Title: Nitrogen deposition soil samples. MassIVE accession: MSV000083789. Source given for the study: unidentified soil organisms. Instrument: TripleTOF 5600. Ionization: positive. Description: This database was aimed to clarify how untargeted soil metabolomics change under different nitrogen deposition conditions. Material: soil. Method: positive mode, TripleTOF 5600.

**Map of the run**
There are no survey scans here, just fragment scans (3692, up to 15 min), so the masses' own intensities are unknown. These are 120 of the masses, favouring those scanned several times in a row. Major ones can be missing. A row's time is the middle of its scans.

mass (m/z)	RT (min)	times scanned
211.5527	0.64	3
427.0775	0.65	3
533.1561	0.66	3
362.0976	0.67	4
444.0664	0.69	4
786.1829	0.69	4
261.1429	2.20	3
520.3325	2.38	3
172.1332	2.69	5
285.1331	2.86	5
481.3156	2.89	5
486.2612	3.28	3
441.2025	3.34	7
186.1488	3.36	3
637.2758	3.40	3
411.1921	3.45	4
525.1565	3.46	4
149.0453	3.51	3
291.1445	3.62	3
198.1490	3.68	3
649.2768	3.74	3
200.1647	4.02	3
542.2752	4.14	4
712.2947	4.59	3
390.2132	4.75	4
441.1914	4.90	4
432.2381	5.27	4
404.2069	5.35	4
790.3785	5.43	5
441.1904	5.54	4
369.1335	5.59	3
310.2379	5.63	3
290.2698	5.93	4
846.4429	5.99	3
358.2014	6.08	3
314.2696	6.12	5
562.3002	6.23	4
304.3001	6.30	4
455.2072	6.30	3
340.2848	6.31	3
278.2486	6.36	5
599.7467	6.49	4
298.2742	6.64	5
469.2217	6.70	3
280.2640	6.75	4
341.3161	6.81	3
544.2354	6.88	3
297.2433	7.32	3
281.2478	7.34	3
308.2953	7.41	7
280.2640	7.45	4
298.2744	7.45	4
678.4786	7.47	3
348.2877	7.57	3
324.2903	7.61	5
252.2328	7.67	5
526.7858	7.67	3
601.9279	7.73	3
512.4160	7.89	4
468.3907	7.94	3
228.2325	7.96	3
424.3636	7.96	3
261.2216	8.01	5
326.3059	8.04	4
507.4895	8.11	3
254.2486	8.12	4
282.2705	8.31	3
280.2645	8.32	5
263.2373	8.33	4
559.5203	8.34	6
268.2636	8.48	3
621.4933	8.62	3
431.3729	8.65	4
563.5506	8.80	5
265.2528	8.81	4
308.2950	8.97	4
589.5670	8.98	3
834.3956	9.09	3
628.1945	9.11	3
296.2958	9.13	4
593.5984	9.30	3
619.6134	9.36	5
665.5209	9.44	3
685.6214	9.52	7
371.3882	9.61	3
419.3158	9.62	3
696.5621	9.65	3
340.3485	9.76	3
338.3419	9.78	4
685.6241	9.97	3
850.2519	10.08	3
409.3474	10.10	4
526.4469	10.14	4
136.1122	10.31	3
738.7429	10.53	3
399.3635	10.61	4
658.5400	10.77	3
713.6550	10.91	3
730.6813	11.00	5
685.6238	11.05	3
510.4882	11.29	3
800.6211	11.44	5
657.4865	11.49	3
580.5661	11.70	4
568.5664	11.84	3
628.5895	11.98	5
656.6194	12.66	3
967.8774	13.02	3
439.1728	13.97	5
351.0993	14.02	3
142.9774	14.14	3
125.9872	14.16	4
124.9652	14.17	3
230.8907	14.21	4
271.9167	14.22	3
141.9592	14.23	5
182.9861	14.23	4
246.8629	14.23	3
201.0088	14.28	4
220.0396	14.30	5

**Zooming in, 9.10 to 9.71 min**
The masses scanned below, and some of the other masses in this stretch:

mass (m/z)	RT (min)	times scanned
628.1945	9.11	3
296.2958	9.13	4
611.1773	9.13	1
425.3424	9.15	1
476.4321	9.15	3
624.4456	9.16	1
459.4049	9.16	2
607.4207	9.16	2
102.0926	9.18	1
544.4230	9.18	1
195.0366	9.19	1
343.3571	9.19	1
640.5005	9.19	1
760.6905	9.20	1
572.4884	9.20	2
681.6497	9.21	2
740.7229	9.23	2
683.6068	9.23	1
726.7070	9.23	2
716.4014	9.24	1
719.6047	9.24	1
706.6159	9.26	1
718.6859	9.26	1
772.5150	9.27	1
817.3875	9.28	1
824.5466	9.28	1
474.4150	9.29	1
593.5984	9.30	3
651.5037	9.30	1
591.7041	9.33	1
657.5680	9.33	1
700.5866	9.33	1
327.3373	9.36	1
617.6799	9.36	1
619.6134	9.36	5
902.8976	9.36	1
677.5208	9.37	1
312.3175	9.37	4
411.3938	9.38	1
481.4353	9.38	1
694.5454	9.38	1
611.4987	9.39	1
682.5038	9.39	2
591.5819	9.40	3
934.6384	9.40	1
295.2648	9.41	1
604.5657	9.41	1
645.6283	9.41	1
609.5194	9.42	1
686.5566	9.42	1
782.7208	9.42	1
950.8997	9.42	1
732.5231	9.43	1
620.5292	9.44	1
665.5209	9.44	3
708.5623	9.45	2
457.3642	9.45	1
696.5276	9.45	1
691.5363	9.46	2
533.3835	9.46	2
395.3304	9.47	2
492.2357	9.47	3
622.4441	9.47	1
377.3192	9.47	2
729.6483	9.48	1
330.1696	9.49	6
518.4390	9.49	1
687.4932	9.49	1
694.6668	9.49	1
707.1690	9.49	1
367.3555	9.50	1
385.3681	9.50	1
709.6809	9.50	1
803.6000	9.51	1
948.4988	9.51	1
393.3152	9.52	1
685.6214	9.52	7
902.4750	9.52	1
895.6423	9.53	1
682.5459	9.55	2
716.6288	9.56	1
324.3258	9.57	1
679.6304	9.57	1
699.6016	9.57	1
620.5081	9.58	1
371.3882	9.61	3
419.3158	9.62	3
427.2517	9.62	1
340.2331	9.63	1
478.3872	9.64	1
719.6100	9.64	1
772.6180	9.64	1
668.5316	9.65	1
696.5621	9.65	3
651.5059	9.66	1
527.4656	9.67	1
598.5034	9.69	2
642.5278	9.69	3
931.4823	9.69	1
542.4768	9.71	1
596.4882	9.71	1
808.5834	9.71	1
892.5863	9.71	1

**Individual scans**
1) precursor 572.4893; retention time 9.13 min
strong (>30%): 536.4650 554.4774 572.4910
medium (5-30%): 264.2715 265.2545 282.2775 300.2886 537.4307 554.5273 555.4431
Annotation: Tentatively the lipid Cer 33:1;O5 (C33H65NO6, [M+H]+). (p = 0.59).
Assigned peaks:
  572.4910 C33H66NO6+ (precursor)
  554.4774 C33H64NO5+
  536.4650 C33H62NO4+
  300.2886 C18H38NO2+
  282.2775 C18H36NO+
  265.2545 C18H33O+
  264.2715 C18H34N+

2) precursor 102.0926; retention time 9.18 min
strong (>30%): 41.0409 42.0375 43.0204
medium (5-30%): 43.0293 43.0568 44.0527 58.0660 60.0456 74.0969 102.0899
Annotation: Ion formula C5H12NO+; adduct and structure open. Much of the strong signal is not assigned to this ion.

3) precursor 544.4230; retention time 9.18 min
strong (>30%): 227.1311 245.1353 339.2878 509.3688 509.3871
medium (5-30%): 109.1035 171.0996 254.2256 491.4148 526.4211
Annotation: Ion formula C30H58NO7+; adduct and structure open. (p = 0.99). Likely class: Glycerolipids.
Assigned peaks:
  509.3871 C30H53O6+
  339.2878 C21H39O3+
  245.1353 C19H17+

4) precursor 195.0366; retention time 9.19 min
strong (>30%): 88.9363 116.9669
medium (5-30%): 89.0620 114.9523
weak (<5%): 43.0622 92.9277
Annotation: Likely inorganic or metal-containing ion. (p = 0.80)

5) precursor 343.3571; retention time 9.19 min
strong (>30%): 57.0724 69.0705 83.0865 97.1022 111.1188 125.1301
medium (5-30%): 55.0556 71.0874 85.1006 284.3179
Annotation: C22H47O2+; most likely C22H46O2 as [M+H]+. No structure assigned. (p = 0.92). Likely class: Fatty Acyls.
Assigned peaks:
  97.1022 C7H13+
  85.1006 C6H13+
  83.0865 C6H11+
  69.0705 C5H9+
  55.0556 C4H7+
Structure candidates for C22H46O2 [M+H]+, most likely first:
  0.06 1,22-Docosanediol, OCCCCCCCCCCCCCCCCCCCCCCO
  0.05 docosane-1,13-diol, CCCCCCCCCC(O)CCCCCCCCCCCCO
  0.03 CC(O)CCCCCCCCCCCCCCCCCCCCO (in silico)
  0.03 CCCCCCCCCCC(O)CCCCCCCCCCCO (in silico)
  0.83 something else

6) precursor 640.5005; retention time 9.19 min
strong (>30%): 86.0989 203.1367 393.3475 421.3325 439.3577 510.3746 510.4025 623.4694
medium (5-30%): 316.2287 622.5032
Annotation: Unknown.

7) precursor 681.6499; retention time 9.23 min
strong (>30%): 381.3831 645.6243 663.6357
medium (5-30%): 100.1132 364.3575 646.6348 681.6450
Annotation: C42H85N2O4+; most likely C42H84N2O4 as [M+H]+. No structure assigned.

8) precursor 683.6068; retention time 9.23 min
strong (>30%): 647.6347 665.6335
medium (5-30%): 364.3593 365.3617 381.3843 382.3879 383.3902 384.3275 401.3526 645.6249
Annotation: Ion formula probably C44H79N2O3+. This ion alone may not settle the call. Much of the strong signal is not assigned to this ion.

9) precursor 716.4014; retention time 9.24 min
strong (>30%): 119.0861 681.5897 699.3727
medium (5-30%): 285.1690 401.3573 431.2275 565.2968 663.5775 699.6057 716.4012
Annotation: Precursor loses NH3 to 699.3727. Small ions: 119.0861 C9H11+.

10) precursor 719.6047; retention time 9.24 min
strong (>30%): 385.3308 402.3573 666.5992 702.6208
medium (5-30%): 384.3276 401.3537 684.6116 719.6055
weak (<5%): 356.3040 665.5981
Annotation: Ion formula probably C42H84KN2O4+. This ion alone may not settle the call.

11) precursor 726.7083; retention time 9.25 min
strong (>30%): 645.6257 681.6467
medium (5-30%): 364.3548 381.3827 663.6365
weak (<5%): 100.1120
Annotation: Formula candidates: C49H92NO2+, score 0.20.

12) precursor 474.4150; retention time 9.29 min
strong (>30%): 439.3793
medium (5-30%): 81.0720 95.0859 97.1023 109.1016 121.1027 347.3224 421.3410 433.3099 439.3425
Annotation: Formula candidates: C27H56NO5+, score 0.50. Precursor loses H2O + NH3 to 439.3793. Small ions: 121.1027 C9H13+, 109.1016 C8H13+, 97.1023 C7H13+, 95.0859 C7H11+.

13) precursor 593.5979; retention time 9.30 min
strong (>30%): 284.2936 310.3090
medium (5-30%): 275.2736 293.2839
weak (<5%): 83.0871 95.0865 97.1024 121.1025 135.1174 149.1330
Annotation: Ion formula probably C38H77N2O2+. (p = 0.86).
Assigned peaks:
  310.3090 C20H40NO+
  293.2839 C20H37O+
  284.2936 C18H38NO+
  275.2736 C20H35+
  149.1330 C11H17+
  135.1174 C10H15+
  97.1024 C7H13+
  83.0871 C6H11+

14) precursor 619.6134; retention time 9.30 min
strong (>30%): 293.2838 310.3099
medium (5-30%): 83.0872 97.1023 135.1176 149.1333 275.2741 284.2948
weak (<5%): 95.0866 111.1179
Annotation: Ion formula C40H79N2O2+; adduct and structure open. (p = 0.93).
Assigned peaks:
  310.3099 C20H40NO+
  293.2838 C20H37O+
  284.2948 C18H38NO+
  275.2741 C20H35+
  149.1333 C11H17+
  135.1176 C10H15+
  111.1179 C8H15+
  97.1023 C7H13+
  95.0866 C7H11+
  83.0872 C6H11+

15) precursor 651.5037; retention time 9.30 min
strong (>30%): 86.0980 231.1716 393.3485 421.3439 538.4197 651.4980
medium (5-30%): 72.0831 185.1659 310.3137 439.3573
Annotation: Small ions: 86.0980 C5H12N+.

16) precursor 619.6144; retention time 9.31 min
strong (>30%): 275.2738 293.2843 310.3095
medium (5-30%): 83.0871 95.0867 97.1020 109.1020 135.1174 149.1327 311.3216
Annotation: Ion formula C40H79N2O2+; adduct and structure open. (p = 0.93).
Assigned peaks:
  310.3095 C20H40NO+
  293.2843 C20H37O+
  275.2738 C20H35+
  149.1327 C11H17+
  135.1174 C10H15+
  109.1020 C8H13+
  97.1020 C7H13+
  95.0867 C7H11+
  83.0871 C6H11+

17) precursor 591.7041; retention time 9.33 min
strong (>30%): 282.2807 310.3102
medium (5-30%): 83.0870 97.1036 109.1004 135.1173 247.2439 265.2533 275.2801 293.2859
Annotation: Small ions: 135.1173 C10H15+, 83.0870 C6H11+.

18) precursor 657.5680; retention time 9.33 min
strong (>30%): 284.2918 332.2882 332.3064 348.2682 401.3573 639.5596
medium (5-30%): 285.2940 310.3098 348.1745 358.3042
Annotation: Ion formula probably C40H78KN2O2+. This ion alone may not settle the call. (p = 0.78).
Assigned peaks:
  639.5596 C40H76KN2O+
  401.3573 C26H50K+
  310.3098 C20H40NO+

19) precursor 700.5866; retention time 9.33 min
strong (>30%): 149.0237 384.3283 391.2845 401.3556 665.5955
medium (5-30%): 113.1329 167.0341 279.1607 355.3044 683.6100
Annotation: Ion formula probably C44H78NO5+. (p = 0.51).
Assigned peaks:
  391.2845 C24H39O4+
  384.3283 C26H42NO+
  279.1607 C16H23O4+
  167.0341 C8H7O4+
  149.0237 C8H5O3+
  113.1329 C8H17+

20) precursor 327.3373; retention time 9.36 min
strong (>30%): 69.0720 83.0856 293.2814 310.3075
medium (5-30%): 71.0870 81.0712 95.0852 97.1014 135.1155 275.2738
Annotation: C20H43N2O+; most likely C20H42N2O as [M+H]+. No structure assigned. (p = 0.87).
Assigned peaks:
  97.1014 C7H13+
  95.0852 C7H11+
  83.0856 C6H11+
  81.0712 C6H9+
  71.0870 C5H11+

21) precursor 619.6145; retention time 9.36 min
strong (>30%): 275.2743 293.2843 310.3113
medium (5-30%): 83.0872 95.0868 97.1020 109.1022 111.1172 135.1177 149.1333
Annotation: Ion formula C40H79N2O2+; adduct and structure open. (p = 0.93).
Assigned peaks:
  310.3113 C20H40NO+
  293.2843 C20H37O+
  275.2743 C20H35+
  149.1333 C11H17+
  135.1177 C10H15+
  111.1172 C8H15+
  109.1022 C8H13+
  97.1020 C7H13+
  95.0868 C7H11+
  83.0872 C6H11+

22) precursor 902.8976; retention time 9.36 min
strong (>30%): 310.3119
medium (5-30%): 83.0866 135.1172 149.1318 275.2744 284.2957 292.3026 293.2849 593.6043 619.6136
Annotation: Small ions: 135.1172 C10H15+, 83.0866 C6H11+.

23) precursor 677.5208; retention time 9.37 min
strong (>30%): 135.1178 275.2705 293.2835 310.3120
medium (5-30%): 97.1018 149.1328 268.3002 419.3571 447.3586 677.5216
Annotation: Small ions: 135.1178 C10H15+, 97.1018 C7H13+.

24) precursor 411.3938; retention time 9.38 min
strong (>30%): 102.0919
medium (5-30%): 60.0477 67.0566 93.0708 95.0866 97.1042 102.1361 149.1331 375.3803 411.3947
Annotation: Ion formula C25H51N2O2+; adduct and structure open. (p = 0.91).
Assigned peaks:
  411.3947 C25H51N2O2+ (precursor)
  149.1331 C11H17+
  102.0919 C5H12NO+
  95.0866 C7H11+
  93.0708 C7H9+

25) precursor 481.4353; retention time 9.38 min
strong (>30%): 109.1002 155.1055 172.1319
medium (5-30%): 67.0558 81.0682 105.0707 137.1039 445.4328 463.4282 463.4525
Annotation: Precursor loses H2O to 463.4282. Small ions: 105.0707 C8H9+, 67.0558 C5H7+.

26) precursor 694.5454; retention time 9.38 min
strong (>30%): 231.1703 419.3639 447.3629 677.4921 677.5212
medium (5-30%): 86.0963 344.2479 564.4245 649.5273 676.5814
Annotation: Precursor loses NH3 to 677.5212, CH3NO to 649.5273. Small ions: 86.0963 C5H12N+.

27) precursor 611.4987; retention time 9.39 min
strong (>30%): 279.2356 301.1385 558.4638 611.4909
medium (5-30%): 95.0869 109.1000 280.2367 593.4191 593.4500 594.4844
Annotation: Small ions: 95.0869 C7H11+.

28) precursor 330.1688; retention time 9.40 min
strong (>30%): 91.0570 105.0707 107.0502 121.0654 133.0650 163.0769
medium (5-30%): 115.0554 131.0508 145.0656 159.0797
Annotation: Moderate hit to 2,2`-{Methylenebis[(4,1-phenylene)oxymethylene]}bis(oxirane), c1cc(OCC2CO2)ccc1Cc1ccc(OCC2CO2)cc1; C19H20O4 as [M+NH4]+. The formula is firmer than the structure.
Assigned peaks:
  163.0769 C10H11O2+
  159.0797 C11H11O+
  145.0656 C10H9O+
  133.0650 C9H9O+
  121.0654 C8H9O+
  115.0554 C9H7+
  107.0502 C7H7O+

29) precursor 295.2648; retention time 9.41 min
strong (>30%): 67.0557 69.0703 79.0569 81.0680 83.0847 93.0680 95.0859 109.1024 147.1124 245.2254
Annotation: Tentatively the lipid FA 18:1;O methyl ester (C19H36O3, [M+H-H2O]+). (p = 0.63).
Assigned peaks:
  245.2254 C18H29+
  109.1024 C8H13+
  95.0859 C7H11+
  83.0847 C6H11+
  69.0703 C5H9+
  67.0557 C5H7+

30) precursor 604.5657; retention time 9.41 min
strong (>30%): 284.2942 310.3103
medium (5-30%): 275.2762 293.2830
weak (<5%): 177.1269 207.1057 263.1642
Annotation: Formula candidates: C39H74NO3+, score 0.73. If C39H74NO3+: fragments: 310.3103 C20H40NO+, 293.2830 C20H37O+, 284.2942 C18H38NO+, 275.2762 C20H35+, 263.1642 C16H23O3+, 177.1269 C12H17O+.

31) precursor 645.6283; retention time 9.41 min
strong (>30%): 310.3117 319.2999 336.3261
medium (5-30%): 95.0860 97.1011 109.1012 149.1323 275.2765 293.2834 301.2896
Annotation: Tentatively N-[6-[[(Z)-octadec-9-enoyl]amino]hexyl]octadec-9-enamide, CCCCCCCCC=CCCCCCCCC(=O)NCCCCCCNC(=O)CCCCCCCC=CCCCCCCCC or a related isomer (C42H80N2O2, [M+H]+). This scan alone may not settle the call. (p = 0.65).
Assigned peaks:
  336.3261 C22H42NO+
  319.2999 C22H39O+
  310.3117 C20H40NO+
  301.2896 C22H37+
  293.2834 C20H37O+
  275.2765 C20H35+
  149.1323 C11H17+
  109.1012 C8H13+
  97.1011 C7H13+
  95.0860 C7H11+

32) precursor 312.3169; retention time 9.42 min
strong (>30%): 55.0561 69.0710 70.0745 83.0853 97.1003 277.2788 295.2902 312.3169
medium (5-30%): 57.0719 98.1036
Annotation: Precursor loses NH3 to 295.2902, H2O + NH3 to 277.2788. Small ions: 97.1003 C7H13+, 83.0853 C6H11+, 69.0710 C5H9+.

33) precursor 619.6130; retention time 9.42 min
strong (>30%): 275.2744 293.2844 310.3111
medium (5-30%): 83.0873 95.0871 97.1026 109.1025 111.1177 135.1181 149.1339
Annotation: Ion formula C40H79N2O2+; adduct and structure open. (p = 0.93).
Assigned peaks:
  310.3111 C20H40NO+
  293.2844 C20H37O+
  275.2744 C20H35+
  149.1339 C11H17+
  135.1181 C10H15+
  111.1177 C8H15+
  109.1025 C8H13+
  97.1026 C7H13+
  95.0871 C7H11+
  83.0873 C6H11+

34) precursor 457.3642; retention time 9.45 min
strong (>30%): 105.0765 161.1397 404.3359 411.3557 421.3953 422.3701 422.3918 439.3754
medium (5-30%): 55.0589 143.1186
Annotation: Small ions: 161.1397 C6H17N4O+.

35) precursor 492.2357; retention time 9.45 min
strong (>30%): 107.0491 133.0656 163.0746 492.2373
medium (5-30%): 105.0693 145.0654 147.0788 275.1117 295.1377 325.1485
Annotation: Ion formula C29H34NO6+; adduct and structure open. (p = 0.99).
Assigned peaks:
  492.2373 C29H34NO6+ (precursor)
  163.0746 C10H11O2+
  145.0654 C10H9O+
  133.0656 C9H9O+
  107.0491 C7H7O+
  105.0693 C8H9+

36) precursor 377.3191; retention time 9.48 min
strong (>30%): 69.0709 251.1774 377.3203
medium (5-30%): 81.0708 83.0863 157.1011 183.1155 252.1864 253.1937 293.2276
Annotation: Ion formula C28H41+; adduct and structure open. (p = 0.99). Likely class: Steroids and steroid derivatives.
Assigned peaks:
  377.3203 C28H41+ (precursor)
  293.2276 C22H29+
  253.1937 C19H25+
  157.1011 C12H13+
  83.0863 C6H11+
  81.0708 C6H9+
  69.0709 C5H9+

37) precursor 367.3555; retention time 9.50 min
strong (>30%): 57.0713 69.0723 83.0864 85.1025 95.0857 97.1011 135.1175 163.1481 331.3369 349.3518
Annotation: Ion formula C24H47O2+; adduct and structure open. (p = 1.00). Likely class: Fatty Acyls.
Assigned peaks:
  331.3369 C24H43+
  163.1481 C12H19+
  135.1175 C10H15+
  97.1011 C7H13+
  95.0857 C7H11+
  85.1025 C6H13+
  83.0864 C6H11+
  57.0713 C4H9+

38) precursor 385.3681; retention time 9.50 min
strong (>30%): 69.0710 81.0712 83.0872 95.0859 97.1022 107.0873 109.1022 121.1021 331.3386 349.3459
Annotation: C24H49O3+; most likely C24H48O3 as [M+H]+. No structure assigned. (p = 0.97). Likely class: Fatty Acyls.
Assigned peaks:
  349.3459 C24H45O+
  331.3386 C24H43+
  121.1021 C9H13+
  109.1022 C8H13+
  107.0873 C8H11+
  97.1022 C7H13+
  95.0859 C7H11+
  83.0872 C6H11+
  81.0712 C6H9+
  69.0710 C5H9+

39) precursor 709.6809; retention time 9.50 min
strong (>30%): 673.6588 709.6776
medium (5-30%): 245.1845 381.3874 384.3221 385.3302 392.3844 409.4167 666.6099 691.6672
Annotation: C44H89N2O4+; most likely C44H88N2O4 as [M+H]+. No structure assigned. (p = 0.89). Likely class: Fatty Acyls.
Assigned peaks:
  709.6776 C44H89N2O4+ (precursor)
  691.6672 C44H87N2O3+
  673.6588 C44H85N2O2+
  409.4167 C26H53N2O+
  385.3302 C23H45O4+
  381.3874 C24H49N2O+
  245.1845 C12H25N2O3+
Structure candidates for C44H88N2O4 [M+H]+, most likely first:
  0.13 CCCCCCC(O)CCCCCCCCCCC(=O)NCCCCCCCCNC(=O)CCCCCCCCCCC(O)CCCCCC (in silico)
  0.04 2-hydroxy-N-[4-(2-hydroxyicosanoylamino)butyl]icosanamide, CCCCCCCCCCCCCCCCCCC(O)C(=O)NCCCCNC(=O)C(O)CCCCCCCCCCCCCCCCCC
  0.03 CCCCCCCCC(O)CCCCCCCCCCC(=O)NCCCCCCNC(=O)CCCCCCCCCCC(O)CCCCCC (in silico)
  0.80 something else

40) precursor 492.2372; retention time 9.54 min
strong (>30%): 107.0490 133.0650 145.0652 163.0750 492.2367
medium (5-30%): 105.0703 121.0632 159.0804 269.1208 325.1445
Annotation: Ion formula C29H34NO6+; adduct and structure open. (p = 0.99).
Assigned peaks:
  492.2367 C29H34NO6+ (precursor)
  325.1445 C20H21O4+
  163.0750 C10H11O2+
  159.0804 C11H11O+
  145.0652 C10H9O+
  133.0650 C9H9O+
  107.0490 C7H7O+
  105.0703 C8H9+

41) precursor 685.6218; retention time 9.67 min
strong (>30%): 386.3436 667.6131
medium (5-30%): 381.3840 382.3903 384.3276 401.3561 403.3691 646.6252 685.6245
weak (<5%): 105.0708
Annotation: C44H81N2O3+; most likely C44H80N2O3 as [M+H]+. No structure assigned. (p = 0.86). Likely class: Fatty Acyls.
Assigned peaks:
  685.6245 C44H81N2O3+ (precursor)
  667.6131 C44H79N2O2+
  403.3691 C26H47N2O+
  401.3561 C26H45N2O+
  386.3436 C26H44NO+
  384.3276 C26H42NO+
  381.3840 C24H49N2O+
  105.0708 C8H9+
Structure candidates for C44H80N2O3 [M+H]+, most likely first:
  0.23 CCCCCCCCCCCCCCCCCC(=O)NCc1cccc(CNC(=O)CCCCCCCCCCC(O)CCCCCC)c1
  0.03 CCCCCCCCCCCCCCCCCC(=O)NCc1cccc(CNC(=O)CCCCCCCCCCCCCCCCCO)c1 (in silico)
  0.74 something else

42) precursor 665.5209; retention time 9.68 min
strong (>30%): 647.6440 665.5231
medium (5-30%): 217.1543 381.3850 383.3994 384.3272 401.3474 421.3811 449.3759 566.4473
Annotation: Unknown.

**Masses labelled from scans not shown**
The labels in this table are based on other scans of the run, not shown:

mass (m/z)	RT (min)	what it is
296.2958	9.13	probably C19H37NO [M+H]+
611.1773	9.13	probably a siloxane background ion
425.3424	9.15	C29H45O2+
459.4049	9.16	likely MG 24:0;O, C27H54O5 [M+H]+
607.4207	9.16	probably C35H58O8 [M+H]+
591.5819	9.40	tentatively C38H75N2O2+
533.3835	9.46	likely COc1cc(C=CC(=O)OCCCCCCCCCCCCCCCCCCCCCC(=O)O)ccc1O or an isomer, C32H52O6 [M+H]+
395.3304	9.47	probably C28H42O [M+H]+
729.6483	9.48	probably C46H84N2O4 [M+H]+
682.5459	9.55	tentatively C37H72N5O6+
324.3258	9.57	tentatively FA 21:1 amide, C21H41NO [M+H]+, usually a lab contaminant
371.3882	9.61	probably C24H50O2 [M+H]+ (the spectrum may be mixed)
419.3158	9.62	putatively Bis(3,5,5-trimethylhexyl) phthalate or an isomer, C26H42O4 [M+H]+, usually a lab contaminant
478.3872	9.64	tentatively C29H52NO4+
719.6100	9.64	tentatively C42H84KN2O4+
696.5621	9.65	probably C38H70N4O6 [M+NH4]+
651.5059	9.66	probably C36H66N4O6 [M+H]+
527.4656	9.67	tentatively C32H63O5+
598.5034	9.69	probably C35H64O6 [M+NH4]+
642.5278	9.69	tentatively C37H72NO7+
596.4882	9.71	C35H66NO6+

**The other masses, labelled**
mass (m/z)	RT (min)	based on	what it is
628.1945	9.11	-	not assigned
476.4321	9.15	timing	probably [M+NH4]+ of the molecule that gives 459.4049 (likely MG 24:0;O)
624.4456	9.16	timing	probably [M+NH4]+ of the molecule that gives 607.4207 (C35H58O8)
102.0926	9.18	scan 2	probably C5H12NO+ (the spectrum may be mixed)
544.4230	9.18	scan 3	C30H58NO7+
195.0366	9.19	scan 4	probably an inorganic or metal-containing ion
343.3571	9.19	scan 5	probably C22H46O2 [M+H]+
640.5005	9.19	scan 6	not assigned
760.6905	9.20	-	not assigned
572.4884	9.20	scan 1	tentatively Cer 33:1;O5, C33H65NO6 [M+H]+
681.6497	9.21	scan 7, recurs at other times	probably C42H84N2O4 [M+H]+ (perhaps background, or a peak's tail)
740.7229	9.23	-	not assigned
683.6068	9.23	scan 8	tentatively C44H79N2O3+ (the spectrum may be mixed)
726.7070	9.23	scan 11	not assigned
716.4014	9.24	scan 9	not assigned
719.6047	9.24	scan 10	tentatively C42H84KN2O4+
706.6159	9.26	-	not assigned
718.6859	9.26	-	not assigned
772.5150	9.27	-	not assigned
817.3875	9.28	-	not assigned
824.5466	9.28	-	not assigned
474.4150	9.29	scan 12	not assigned
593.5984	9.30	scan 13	tentatively C38H77N2O2+
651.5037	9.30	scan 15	not assigned
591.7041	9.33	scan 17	not assigned
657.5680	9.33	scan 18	tentatively C40H78KN2O2+
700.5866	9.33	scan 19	tentatively C44H78NO5+
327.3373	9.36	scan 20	probably C20H42N2O [M+H]+
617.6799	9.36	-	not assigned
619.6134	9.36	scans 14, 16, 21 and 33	C40H79N2O2+
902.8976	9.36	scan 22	not assigned
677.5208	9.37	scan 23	not assigned
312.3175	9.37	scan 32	not assigned
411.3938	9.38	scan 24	C25H51N2O2+
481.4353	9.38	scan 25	not assigned
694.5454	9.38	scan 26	not assigned
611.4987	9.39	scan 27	not assigned
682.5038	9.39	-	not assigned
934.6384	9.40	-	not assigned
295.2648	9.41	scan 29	tentatively FA 18:1;O methyl ester, C19H36O3 [M+H-H2O]+
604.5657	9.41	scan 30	not assigned
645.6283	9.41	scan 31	tentatively N-[6-[[(Z)-octadec-9-enoyl]amino]hexyl]octadec-9-enamide or an isomer, C42H80N2O2 [M+H]+, usually a lab contaminant
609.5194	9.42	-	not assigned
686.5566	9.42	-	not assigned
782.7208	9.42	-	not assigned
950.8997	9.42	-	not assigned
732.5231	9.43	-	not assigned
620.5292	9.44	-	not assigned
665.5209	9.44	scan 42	not assigned
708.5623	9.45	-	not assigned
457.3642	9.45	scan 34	not assigned
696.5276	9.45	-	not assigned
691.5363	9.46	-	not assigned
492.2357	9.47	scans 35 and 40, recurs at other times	C29H34NO6+ (perhaps background, or a peak's tail)
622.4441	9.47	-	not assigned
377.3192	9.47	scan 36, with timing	probably [M+H-H2O]+ of the molecule that gives 395.3304 (C28H42O)
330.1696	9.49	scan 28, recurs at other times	tentatively 2,2`-{Methylenebis[(4,1-phenylene)oxymethylene]}bis(oxirane) or an isomer, C19H20O4 [M+NH4]+, usually a lab contaminant (perhaps background, or a peak's tail)
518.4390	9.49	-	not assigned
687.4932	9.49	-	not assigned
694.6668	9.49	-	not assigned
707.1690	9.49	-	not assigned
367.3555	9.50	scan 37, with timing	probably [M+H-H2O]+ of the molecule that gives 385.3681 (C24H48O3)
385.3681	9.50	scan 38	probably C24H48O3 [M+H]+
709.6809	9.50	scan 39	probably C44H88N2O4 [M+H]+
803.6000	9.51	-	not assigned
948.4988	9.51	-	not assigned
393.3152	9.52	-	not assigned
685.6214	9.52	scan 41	probably C44H80N2O3 [M+H]+
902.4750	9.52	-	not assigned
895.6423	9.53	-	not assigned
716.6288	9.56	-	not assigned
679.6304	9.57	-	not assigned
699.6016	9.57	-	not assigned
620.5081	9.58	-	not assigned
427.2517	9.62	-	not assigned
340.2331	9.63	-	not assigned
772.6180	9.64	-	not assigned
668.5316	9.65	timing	probably [M+NH4]+ of the molecule that gives 651.5059 (C36H66N4O6)
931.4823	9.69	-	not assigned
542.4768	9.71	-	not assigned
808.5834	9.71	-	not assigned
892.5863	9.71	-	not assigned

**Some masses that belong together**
- At 9.16 min, 2 masses probably come from one molecule, likely MG 24:0;O (C27H54O5): 459.4049 [M+H]+ and 476.4321 [M+NH4]+.
- At 9.16 min, 2 masses probably come from one molecule, C35H58O8: 607.4207 [M+H]+ and 624.4456 [M+NH4]+.
- At 9.47 min, 2 masses probably come from one molecule, C28H42O: 395.3304 [M+H]+ and 377.3192 [M+H-H2O]+.
- At 9.50 min, 2 masses probably come from one molecule, C24H48O3: 385.3681 [M+H]+ and 367.3555 [M+H-H2O]+.
- At 9.66 min, 2 masses probably come from one molecule, C36H66N4O6: 651.5059 [M+H]+ and 668.5316 [M+NH4]+.